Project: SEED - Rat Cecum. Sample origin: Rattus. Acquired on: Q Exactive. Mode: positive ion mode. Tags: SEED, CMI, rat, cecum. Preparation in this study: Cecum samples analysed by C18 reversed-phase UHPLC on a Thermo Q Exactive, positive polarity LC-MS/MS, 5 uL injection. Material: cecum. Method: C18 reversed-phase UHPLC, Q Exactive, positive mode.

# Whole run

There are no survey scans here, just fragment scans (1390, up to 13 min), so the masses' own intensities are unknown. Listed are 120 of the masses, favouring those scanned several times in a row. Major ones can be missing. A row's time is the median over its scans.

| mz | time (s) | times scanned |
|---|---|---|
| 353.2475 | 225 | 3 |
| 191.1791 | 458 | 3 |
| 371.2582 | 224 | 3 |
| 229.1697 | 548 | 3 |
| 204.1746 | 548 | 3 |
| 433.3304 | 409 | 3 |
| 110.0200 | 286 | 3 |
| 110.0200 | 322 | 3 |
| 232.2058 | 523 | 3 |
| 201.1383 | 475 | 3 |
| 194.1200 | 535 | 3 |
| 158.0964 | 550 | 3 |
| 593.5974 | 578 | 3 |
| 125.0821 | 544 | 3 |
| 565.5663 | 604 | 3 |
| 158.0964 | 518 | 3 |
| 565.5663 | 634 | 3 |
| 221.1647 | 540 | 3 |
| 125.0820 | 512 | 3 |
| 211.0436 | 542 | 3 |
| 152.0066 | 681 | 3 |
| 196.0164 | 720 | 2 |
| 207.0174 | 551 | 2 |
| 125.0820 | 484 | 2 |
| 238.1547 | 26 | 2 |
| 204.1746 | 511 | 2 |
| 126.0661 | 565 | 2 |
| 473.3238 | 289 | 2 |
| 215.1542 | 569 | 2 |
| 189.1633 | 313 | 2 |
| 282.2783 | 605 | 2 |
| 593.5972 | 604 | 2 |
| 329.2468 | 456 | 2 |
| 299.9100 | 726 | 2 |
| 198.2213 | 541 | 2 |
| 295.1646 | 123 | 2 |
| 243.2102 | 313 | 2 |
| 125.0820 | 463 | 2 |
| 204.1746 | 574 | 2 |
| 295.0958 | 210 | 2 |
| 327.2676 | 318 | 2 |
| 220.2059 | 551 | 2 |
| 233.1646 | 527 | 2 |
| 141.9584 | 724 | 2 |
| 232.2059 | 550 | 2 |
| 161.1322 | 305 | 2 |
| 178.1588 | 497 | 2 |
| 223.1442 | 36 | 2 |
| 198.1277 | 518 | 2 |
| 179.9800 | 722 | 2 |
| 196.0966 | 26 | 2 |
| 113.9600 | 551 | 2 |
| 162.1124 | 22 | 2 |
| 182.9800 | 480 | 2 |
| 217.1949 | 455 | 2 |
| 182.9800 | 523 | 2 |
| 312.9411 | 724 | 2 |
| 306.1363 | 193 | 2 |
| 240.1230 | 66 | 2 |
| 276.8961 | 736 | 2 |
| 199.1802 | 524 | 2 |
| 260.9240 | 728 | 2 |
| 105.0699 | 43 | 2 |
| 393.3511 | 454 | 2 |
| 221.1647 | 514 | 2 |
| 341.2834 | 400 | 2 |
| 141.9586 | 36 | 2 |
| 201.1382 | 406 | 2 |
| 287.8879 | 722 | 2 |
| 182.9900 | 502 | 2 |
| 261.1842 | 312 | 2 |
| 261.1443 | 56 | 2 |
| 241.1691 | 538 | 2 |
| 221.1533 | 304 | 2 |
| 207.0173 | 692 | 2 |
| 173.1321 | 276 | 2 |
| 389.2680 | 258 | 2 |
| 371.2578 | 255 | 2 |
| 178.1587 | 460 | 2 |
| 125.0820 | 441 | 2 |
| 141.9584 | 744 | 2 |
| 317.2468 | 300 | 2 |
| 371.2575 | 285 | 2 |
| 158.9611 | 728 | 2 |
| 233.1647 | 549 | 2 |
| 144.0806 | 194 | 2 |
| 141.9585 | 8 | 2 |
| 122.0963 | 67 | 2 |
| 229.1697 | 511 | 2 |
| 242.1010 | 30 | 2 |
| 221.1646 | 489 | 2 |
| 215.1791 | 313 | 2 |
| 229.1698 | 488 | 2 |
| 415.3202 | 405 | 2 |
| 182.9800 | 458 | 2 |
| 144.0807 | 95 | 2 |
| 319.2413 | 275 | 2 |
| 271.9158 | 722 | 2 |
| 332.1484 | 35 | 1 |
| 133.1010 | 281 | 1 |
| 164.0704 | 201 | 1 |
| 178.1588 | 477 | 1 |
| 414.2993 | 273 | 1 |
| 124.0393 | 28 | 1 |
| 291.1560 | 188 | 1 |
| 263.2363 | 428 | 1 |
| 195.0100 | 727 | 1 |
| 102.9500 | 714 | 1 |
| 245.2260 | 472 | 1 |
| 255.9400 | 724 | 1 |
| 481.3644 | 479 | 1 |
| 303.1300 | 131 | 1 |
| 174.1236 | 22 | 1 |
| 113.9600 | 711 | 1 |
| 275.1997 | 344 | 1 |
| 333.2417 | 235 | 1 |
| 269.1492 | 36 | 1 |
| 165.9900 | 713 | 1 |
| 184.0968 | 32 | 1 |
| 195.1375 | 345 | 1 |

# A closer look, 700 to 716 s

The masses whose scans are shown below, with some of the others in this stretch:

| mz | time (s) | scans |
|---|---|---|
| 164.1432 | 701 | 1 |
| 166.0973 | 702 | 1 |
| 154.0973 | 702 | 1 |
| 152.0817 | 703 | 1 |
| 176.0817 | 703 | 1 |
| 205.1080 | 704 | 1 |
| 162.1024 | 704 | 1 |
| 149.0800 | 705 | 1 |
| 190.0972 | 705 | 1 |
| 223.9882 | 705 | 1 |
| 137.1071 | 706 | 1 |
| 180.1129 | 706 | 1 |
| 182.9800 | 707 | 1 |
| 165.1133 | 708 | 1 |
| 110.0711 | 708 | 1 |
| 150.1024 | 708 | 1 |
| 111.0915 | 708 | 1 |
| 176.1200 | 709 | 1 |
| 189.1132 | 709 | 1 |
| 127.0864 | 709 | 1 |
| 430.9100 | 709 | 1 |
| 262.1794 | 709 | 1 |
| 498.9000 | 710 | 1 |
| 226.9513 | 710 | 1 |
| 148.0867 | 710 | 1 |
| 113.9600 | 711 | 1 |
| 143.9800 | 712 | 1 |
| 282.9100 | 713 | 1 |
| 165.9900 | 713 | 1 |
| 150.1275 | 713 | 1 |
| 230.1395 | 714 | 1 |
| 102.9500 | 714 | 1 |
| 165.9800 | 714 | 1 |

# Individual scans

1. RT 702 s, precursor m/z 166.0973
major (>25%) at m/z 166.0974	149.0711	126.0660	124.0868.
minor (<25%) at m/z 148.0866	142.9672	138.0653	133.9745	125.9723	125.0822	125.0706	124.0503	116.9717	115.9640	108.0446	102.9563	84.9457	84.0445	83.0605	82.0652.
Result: Composition C8H12N3O+; not identified further.
Peak formulas, by exact mass: 82.0652 C5H8N+ (loss of C3H4N2O) | 83.0605 C4H7N2+ (loss of C4H5NO) | 84.0445 C4H6NO+ (loss of C4H6N2) | 108.0446 C6H6NO+ (loss of C2H6N2) | 124.0503 C5H6N3O+ (loss of C3H6) | 124.0868 C6H10N3+ (loss of C2H2O) | 125.0706 C6H9N2O+ (loss of C2H3N) | 126.0660 C5H8N3O+ (loss of C3H4) | 138.0653 C6H8N3O+ (loss of C2H4) | 148.0866 C8H10N3+ (loss of H2O) | 149.0711 C8H9N2O+ (loss of NH3) | 166.0974 precursor

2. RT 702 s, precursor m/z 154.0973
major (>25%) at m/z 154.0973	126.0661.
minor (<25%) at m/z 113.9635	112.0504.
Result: Composition C7H12N3O+; not identified further.
Peak formulas, by exact mass: 112.0504 C4H6N3O+ (loss of C3H6) | 126.0661 C5H8N3O+ (loss of C2H4) | 154.0973 precursor

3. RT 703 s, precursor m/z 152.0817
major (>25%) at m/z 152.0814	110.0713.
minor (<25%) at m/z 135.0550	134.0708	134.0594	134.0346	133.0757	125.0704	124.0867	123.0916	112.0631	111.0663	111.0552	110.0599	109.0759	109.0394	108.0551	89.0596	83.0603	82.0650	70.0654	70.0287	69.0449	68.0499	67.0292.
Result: Composition C7H10N3O+; not identified further.
Peak formulas, by exact mass: 67.0292 C3H3N2+ (loss of C4H7NO) | 68.0499 C4H6N+ (loss of C3H4N2O) | 69.0449 C3H5N2+ (loss of C4H5NO) | 70.0287 C3H4NO+ (loss of C4H6N2) | 70.0654 C4H8N+ (loss of C3H2N2O) | 82.0650 C5H8N+ (loss of C2H2N2O) | 83.0603 C4H7N2+ (loss of C3H3NO) | 108.0551 C5H6N3+ (loss of C2H4O) | 109.0394 C5H5N2O+ (loss of C2H5N) | 109.0759 C6H9N2+ (loss of HNCO) | 110.0599 C6H8NO+ (loss of CH2N2) | 110.0713 C5H8N3+ (loss of C2H2O) | 111.0552 C5H7N2O+ (loss of C2H3N) | 124.0867 C6H10N3+ (loss of CO) | 125.0704 C6H9N2O+ (loss of HCN) | 134.0708 C7H8N3+ (loss of H2O) | 135.0550 C7H7N2O+ (loss of NH3) | 152.0814 precursor

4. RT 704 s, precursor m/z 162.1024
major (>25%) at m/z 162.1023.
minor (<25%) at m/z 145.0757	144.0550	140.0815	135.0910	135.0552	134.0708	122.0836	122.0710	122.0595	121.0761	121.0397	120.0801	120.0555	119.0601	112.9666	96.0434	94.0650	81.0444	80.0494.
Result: Composition C9H12N3+; not identified further.
Peak formulas, by exact mass: 80.0494 C5H6N+ (loss of C4H6N2) | 81.0444 C4H5N2+ (loss of C5H7N) | 94.0650 C6H8N+ (loss of C3H4N2) | 119.0601 C7H7N2+ (loss of C2H5N) | 120.0555 C6H6N3+ (loss of C3H6) | 120.0801 C8H10N+ (loss of CH2N2) | 121.0761 C7H9N2+ (loss of C2H3N) | 122.0710 C6H8N3+ (loss of C3H4) | 122.0836 C7H10N2+• | 134.0708 C7H8N3+ (loss of C2H4) | 135.0910 C8H11N2+ (loss of HCN) | 145.0757 C9H9N2+ (loss of NH3) | 162.1023 precursor

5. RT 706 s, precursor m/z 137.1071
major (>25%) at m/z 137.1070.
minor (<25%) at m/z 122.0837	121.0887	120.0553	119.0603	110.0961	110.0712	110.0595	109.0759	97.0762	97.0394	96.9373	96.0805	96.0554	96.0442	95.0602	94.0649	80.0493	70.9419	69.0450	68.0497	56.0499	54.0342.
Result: Composition C8H13N2+; not identified further. Likely class: Diazines.
Peak formulas, by exact mass: 54.0342 C3H4N+ (loss of C5H9N) | 56.0499 C3H6N+ (loss of C5H7N) | 68.0497 C4H6N+ (loss of C4H7N) | 69.0450 C3H5N2+ (loss of C5H8) | 80.0493 C5H6N+ (loss of C3H7N) | 94.0649 C6H8N+ (loss of C2H5N) | 95.0602 C5H7N2+ (loss of C3H6) | 96.0805 C6H10N+ (loss of C2H3N) | 97.0762 C5H9N2+ (loss of C3H4) | 109.0759 C6H9N2+ (loss of C2H4) | 110.0961 C7H12N+ (loss of HCN) | 121.0887 C8H11N+• | 122.0837 C7H10N2+• | 137.1070 precursor

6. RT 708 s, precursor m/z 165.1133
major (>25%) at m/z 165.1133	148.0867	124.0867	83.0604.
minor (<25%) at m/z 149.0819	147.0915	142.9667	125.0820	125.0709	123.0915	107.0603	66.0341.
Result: Composition C8H13N4+; not identified further.
Peak formulas, by exact mass: 66.0341 C4H4N+ (loss of C4H9N3) | 83.0604 C4H7N2+ (loss of C4H6N2) | 107.0603 C6H7N2+ (loss of C2H6N2) | 123.0915 C7H11N2+ (loss of CH2N2) | 124.0867 C6H10N3+ (loss of C2H3N) | 125.0820 C5H9N4+ (loss of C3H4) | 148.0867 C8H10N3+ (loss of NH3) | 149.0819 C7H9N4+ (loss of CH4) | 165.1133 precursor

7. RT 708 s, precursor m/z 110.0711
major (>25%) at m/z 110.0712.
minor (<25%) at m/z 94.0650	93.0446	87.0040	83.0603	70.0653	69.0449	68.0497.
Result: Composition C5H8N3+; not identified further.
Peak formulas, by exact mass: 68.0497 C4H6N+ (loss of CH2N2) | 69.0449 C3H5N2+ (loss of C2H3N) | 70.0653 C4H8N+ (loss of CN2) | 83.0603 C4H7N2+ (loss of HCN) | 93.0446 C5H5N2+ (loss of NH3) | 110.0712 precursor

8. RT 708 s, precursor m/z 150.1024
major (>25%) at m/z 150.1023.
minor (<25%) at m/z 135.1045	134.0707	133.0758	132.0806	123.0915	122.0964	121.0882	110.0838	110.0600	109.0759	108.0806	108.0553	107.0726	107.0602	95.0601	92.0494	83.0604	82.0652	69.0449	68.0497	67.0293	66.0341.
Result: Composition C8H12N3+; not identified further.
Peak formulas, by exact mass: 66.0341 C4H4N+ (loss of C4H8N2) | 67.0293 C3H3N2+ (loss of C5H9N) | 68.0497 C4H6N+ (loss of C4H6N2) | 69.0449 C3H5N2+ (loss of C5H7N) | 82.0652 C5H8N+ (loss of C3H4N2) | 83.0604 C4H7N2+ (loss of C4H5N) | 92.0494 C6H6N+ (loss of C2H6N2) | 95.0601 C5H7N2+ (loss of C3H5N) | 107.0602 C6H7N2+ (loss of C2H5N) | 108.0553 C5H6N3+ (loss of C3H6) | 108.0806 C7H10N+ (loss of CH2N2) | 109.0759 C6H9N2+ (loss of C2H3N) | 123.0915 C7H11N2+ (loss of HCN) | 133.0758 C8H9N2+ (loss of NH3) | 134.0707 C7H8N3+ (loss of CH4) | 150.1023 precursor

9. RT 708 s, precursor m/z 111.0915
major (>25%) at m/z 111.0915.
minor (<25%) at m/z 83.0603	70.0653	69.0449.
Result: Composition C6H11N2+; not identified further.
Peak formulas, by exact mass: 69.0449 C3H5N2+ (loss of C3H6) | 70.0653 C4H8N+ (loss of C2H3N) | 83.0603 C4H7N2+ (loss of C2H4) | 111.0915 precursor

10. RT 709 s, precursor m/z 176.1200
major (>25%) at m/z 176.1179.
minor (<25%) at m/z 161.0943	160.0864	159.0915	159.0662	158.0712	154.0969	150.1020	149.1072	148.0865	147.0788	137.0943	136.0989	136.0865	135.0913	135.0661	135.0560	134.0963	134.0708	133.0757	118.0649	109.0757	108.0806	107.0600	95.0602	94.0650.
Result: Composition C10H14N3+; not identified further.
Peak formulas, by exact mass: 94.0650 C6H8N+ (loss of C4H6N2) | 95.0602 C5H7N2+ (loss of C5H7N) | 107.0600 C6H7N2+ (loss of C4H7N) | 108.0806 C7H10N+ (loss of C3H4N2) | 109.0757 C6H9N2+ (loss of C4H5N) | 118.0649 C8H8N+ (loss of C2H6N2) | 133.0757 C8H9N2+ (loss of C2H5N) | 134.0708 C7H8N3+ (loss of C3H6) | 134.0963 C9H12N+ (loss of CH2N2) | 135.0913 C8H11N2+ (loss of C2H3N) | 136.0865 C7H10N3+ (loss of C3H4) | 136.0989 C8H12N2+• | 147.0788 C8H9N3+• | 148.0865 C8H10N3+ (loss of C2H4) | 149.1072 C9H13N2+ (loss of HCN) | 150.1020 C8H12N3+ (loss of C2H2) | 159.0915 C10H11N2+ (loss of NH3) | 160.0864 C9H10N3+ (loss of CH4) | 161.0943 C9H11N3+• | 176.1179 precursor

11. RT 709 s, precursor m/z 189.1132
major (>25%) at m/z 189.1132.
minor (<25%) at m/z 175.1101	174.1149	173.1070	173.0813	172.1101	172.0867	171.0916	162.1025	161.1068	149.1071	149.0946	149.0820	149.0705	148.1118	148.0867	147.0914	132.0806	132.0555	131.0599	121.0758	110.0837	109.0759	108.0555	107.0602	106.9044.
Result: Composition C10H13N4+; not identified further.
Peak formulas, by exact mass: 107.0602 C6H7N2+ (loss of C4H6N2) | 108.0555 C5H6N3+ (loss of C5H7N) | 109.0759 C6H9N2+ (loss of C4H4N2) | 121.0758 C7H9N2+ (loss of C3H4N2) | 131.0599 C8H7N2+ (loss of C2H6N2) | 132.0555 C7H6N3+ (loss of C3H7N) | 132.0806 C9H10N+ (loss of CH3N3) | 147.0914 C9H11N2+ (loss of CH2N2) | 148.0867 C8H10N3+ (loss of C2H3N) | 149.0820 C7H9N4+ (loss of C3H4) | 149.1071 C9H13N2+ (loss of CN2) | 162.1025 C9H12N3+ (loss of HCN) | 172.0867 C10H10N3+ (loss of NH3) | 173.0813 C9H9N4+ (loss of CH4) | 189.1132 precursor

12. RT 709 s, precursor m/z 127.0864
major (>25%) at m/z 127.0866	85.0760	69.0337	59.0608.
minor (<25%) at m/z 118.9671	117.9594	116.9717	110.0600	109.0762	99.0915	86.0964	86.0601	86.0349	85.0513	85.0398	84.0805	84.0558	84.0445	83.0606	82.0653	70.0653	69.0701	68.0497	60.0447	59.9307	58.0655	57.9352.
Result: Likely formula C6H10N2O ([M+H]+, ion C6H11N2O+).
Possible structures for C6H10N2O [M+H]+ (probability): 0.45 2,4-dimethyl-4,5-dihydro-1H-pyrimidin-6-one, CC1=NC(C)CC(=O)N1 | 0.06 2-methyl-1,4,5,6-tetrahydro-1,3-diazepin-7-one, CC1=NCCCC(=O)N1 | 0.49 none of these
Peak formulas, by exact mass: 58.0655 C3H8N+ (loss of C3H3NO) | 59.0608 C2H7N2+ (loss of C4H4O) | 60.0447 C2H6NO+ (loss of C4H5N) | 68.0497 C4H6N+ (loss of C2H5NO) | 69.0337 C4H5O+ (loss of C2H6N2) | 69.0701 C5H9+ (loss of CH2N2O) | 70.0653 C4H8N+ (loss of C2H3NO) | 82.0653 C5H8N+ (loss of CH3NO) | 83.0606 C4H7N2+ (loss of C2H4O) | 84.0445 C4H6NO+ (loss of C2H5N) | 84.0805 C5H10N+ (loss of HNCO) | 85.0398 C3H5N2O+ (loss of C3H6) | 85.0760 C4H9N2+ (loss of C2H2O) | 86.0601 C4H8NO+ (loss of C2H3N) | 99.0915 C5H11N2+ (loss of CO) | 109.0762 C6H9N2+ (loss of H2O) | 110.0600 C6H8NO+ (loss of NH3) | 127.0866 precursor

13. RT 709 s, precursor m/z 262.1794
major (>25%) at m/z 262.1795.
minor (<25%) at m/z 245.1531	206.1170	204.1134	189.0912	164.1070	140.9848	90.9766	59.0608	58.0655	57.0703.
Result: Composition C16H24NO2+; not identified further.
Peak formulas, by exact mass: 57.0703 C4H9+ | 58.0655 C3H8N+ | 164.1070 C10H14NO+ (loss of C6H10O) | 189.0912 C12H13O2+ (loss of C4H11N) | 206.1170 C12H16NO2+ (loss of C4H8) | 245.1531 C16H21O2+ (loss of NH3) | 262.1795 precursor

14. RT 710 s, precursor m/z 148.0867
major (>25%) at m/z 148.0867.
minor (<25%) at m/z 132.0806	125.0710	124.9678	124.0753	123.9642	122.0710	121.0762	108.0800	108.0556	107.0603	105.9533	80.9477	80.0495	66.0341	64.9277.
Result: Composition C8H10N3+; not identified further.
Peak formulas, by exact mass: 66.0341 C4H4N+ (loss of C4H6N2) | 80.0495 C5H6N+ (loss of C3H4N2) | 107.0603 C6H7N2+ (loss of C2H3N) | 108.0556 C5H6N3+ (loss of C3H4) | 108.0800 C7H10N+ (loss of CN2) | 121.0762 C7H9N2+ (loss of HCN) | 122.0710 C6H8N3+ (loss of C2H2) | 148.0867 precursor

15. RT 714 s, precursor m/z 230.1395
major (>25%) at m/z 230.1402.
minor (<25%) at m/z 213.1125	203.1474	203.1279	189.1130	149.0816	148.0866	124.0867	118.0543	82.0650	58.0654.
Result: Composition C12H16N5+; not identified further. Likely class: Diazines.
Peak formulas, by exact mass: 58.0654 C3H8N+ (loss of C9H8N4) | 82.0650 C5H8N+ (loss of C7H8N4) | 124.0867 C6H10N3+ (loss of C6H6N2) | 148.0866 C8H10N3+ (loss of C4H6N2) | 149.0816 C7H9N4+ (loss of C5H7N) | 189.1130 C10H13N4+ (loss of C2H3N) | 203.1279 C11H15N4+ (loss of HCN) | 213.1125 C12H13N4+ (loss of NH3) | 230.1402 precursor

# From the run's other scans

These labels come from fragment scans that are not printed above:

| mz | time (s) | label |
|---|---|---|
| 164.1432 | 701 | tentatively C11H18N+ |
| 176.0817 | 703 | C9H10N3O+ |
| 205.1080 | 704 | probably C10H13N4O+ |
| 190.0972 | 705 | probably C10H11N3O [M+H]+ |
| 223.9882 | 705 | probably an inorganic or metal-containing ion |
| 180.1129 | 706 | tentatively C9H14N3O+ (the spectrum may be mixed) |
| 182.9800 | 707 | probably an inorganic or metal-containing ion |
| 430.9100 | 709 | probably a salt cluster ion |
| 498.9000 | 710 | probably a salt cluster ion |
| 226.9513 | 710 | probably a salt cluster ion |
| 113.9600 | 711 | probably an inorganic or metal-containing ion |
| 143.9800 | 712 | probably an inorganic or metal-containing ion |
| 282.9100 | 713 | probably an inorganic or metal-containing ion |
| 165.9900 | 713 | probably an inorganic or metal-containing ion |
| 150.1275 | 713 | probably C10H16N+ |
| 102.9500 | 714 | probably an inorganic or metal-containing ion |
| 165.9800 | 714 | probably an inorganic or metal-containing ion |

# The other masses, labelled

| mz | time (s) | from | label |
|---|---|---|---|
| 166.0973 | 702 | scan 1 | C8H12N3O+ |
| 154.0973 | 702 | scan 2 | C7H12N3O+ |
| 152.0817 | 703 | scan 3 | C7H10N3O+ |
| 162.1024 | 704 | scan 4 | C9H12N3+ |
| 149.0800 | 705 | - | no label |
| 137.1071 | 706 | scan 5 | C8H13N2+ |
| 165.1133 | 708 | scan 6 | C8H13N4+ |
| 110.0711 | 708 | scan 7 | C5H8N3+ |
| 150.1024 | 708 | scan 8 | C8H12N3+ |
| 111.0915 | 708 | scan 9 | C6H11N2+ |
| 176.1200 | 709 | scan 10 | C10H14N3+ |
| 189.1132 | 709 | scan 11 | C10H13N4+ |
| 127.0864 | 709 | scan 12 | probably C6H10N2O [M+H]+ |
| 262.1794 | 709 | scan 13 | C16H24NO2+ |
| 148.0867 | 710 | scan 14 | C8H10N3+ |
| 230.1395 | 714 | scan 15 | C12H16N5+ |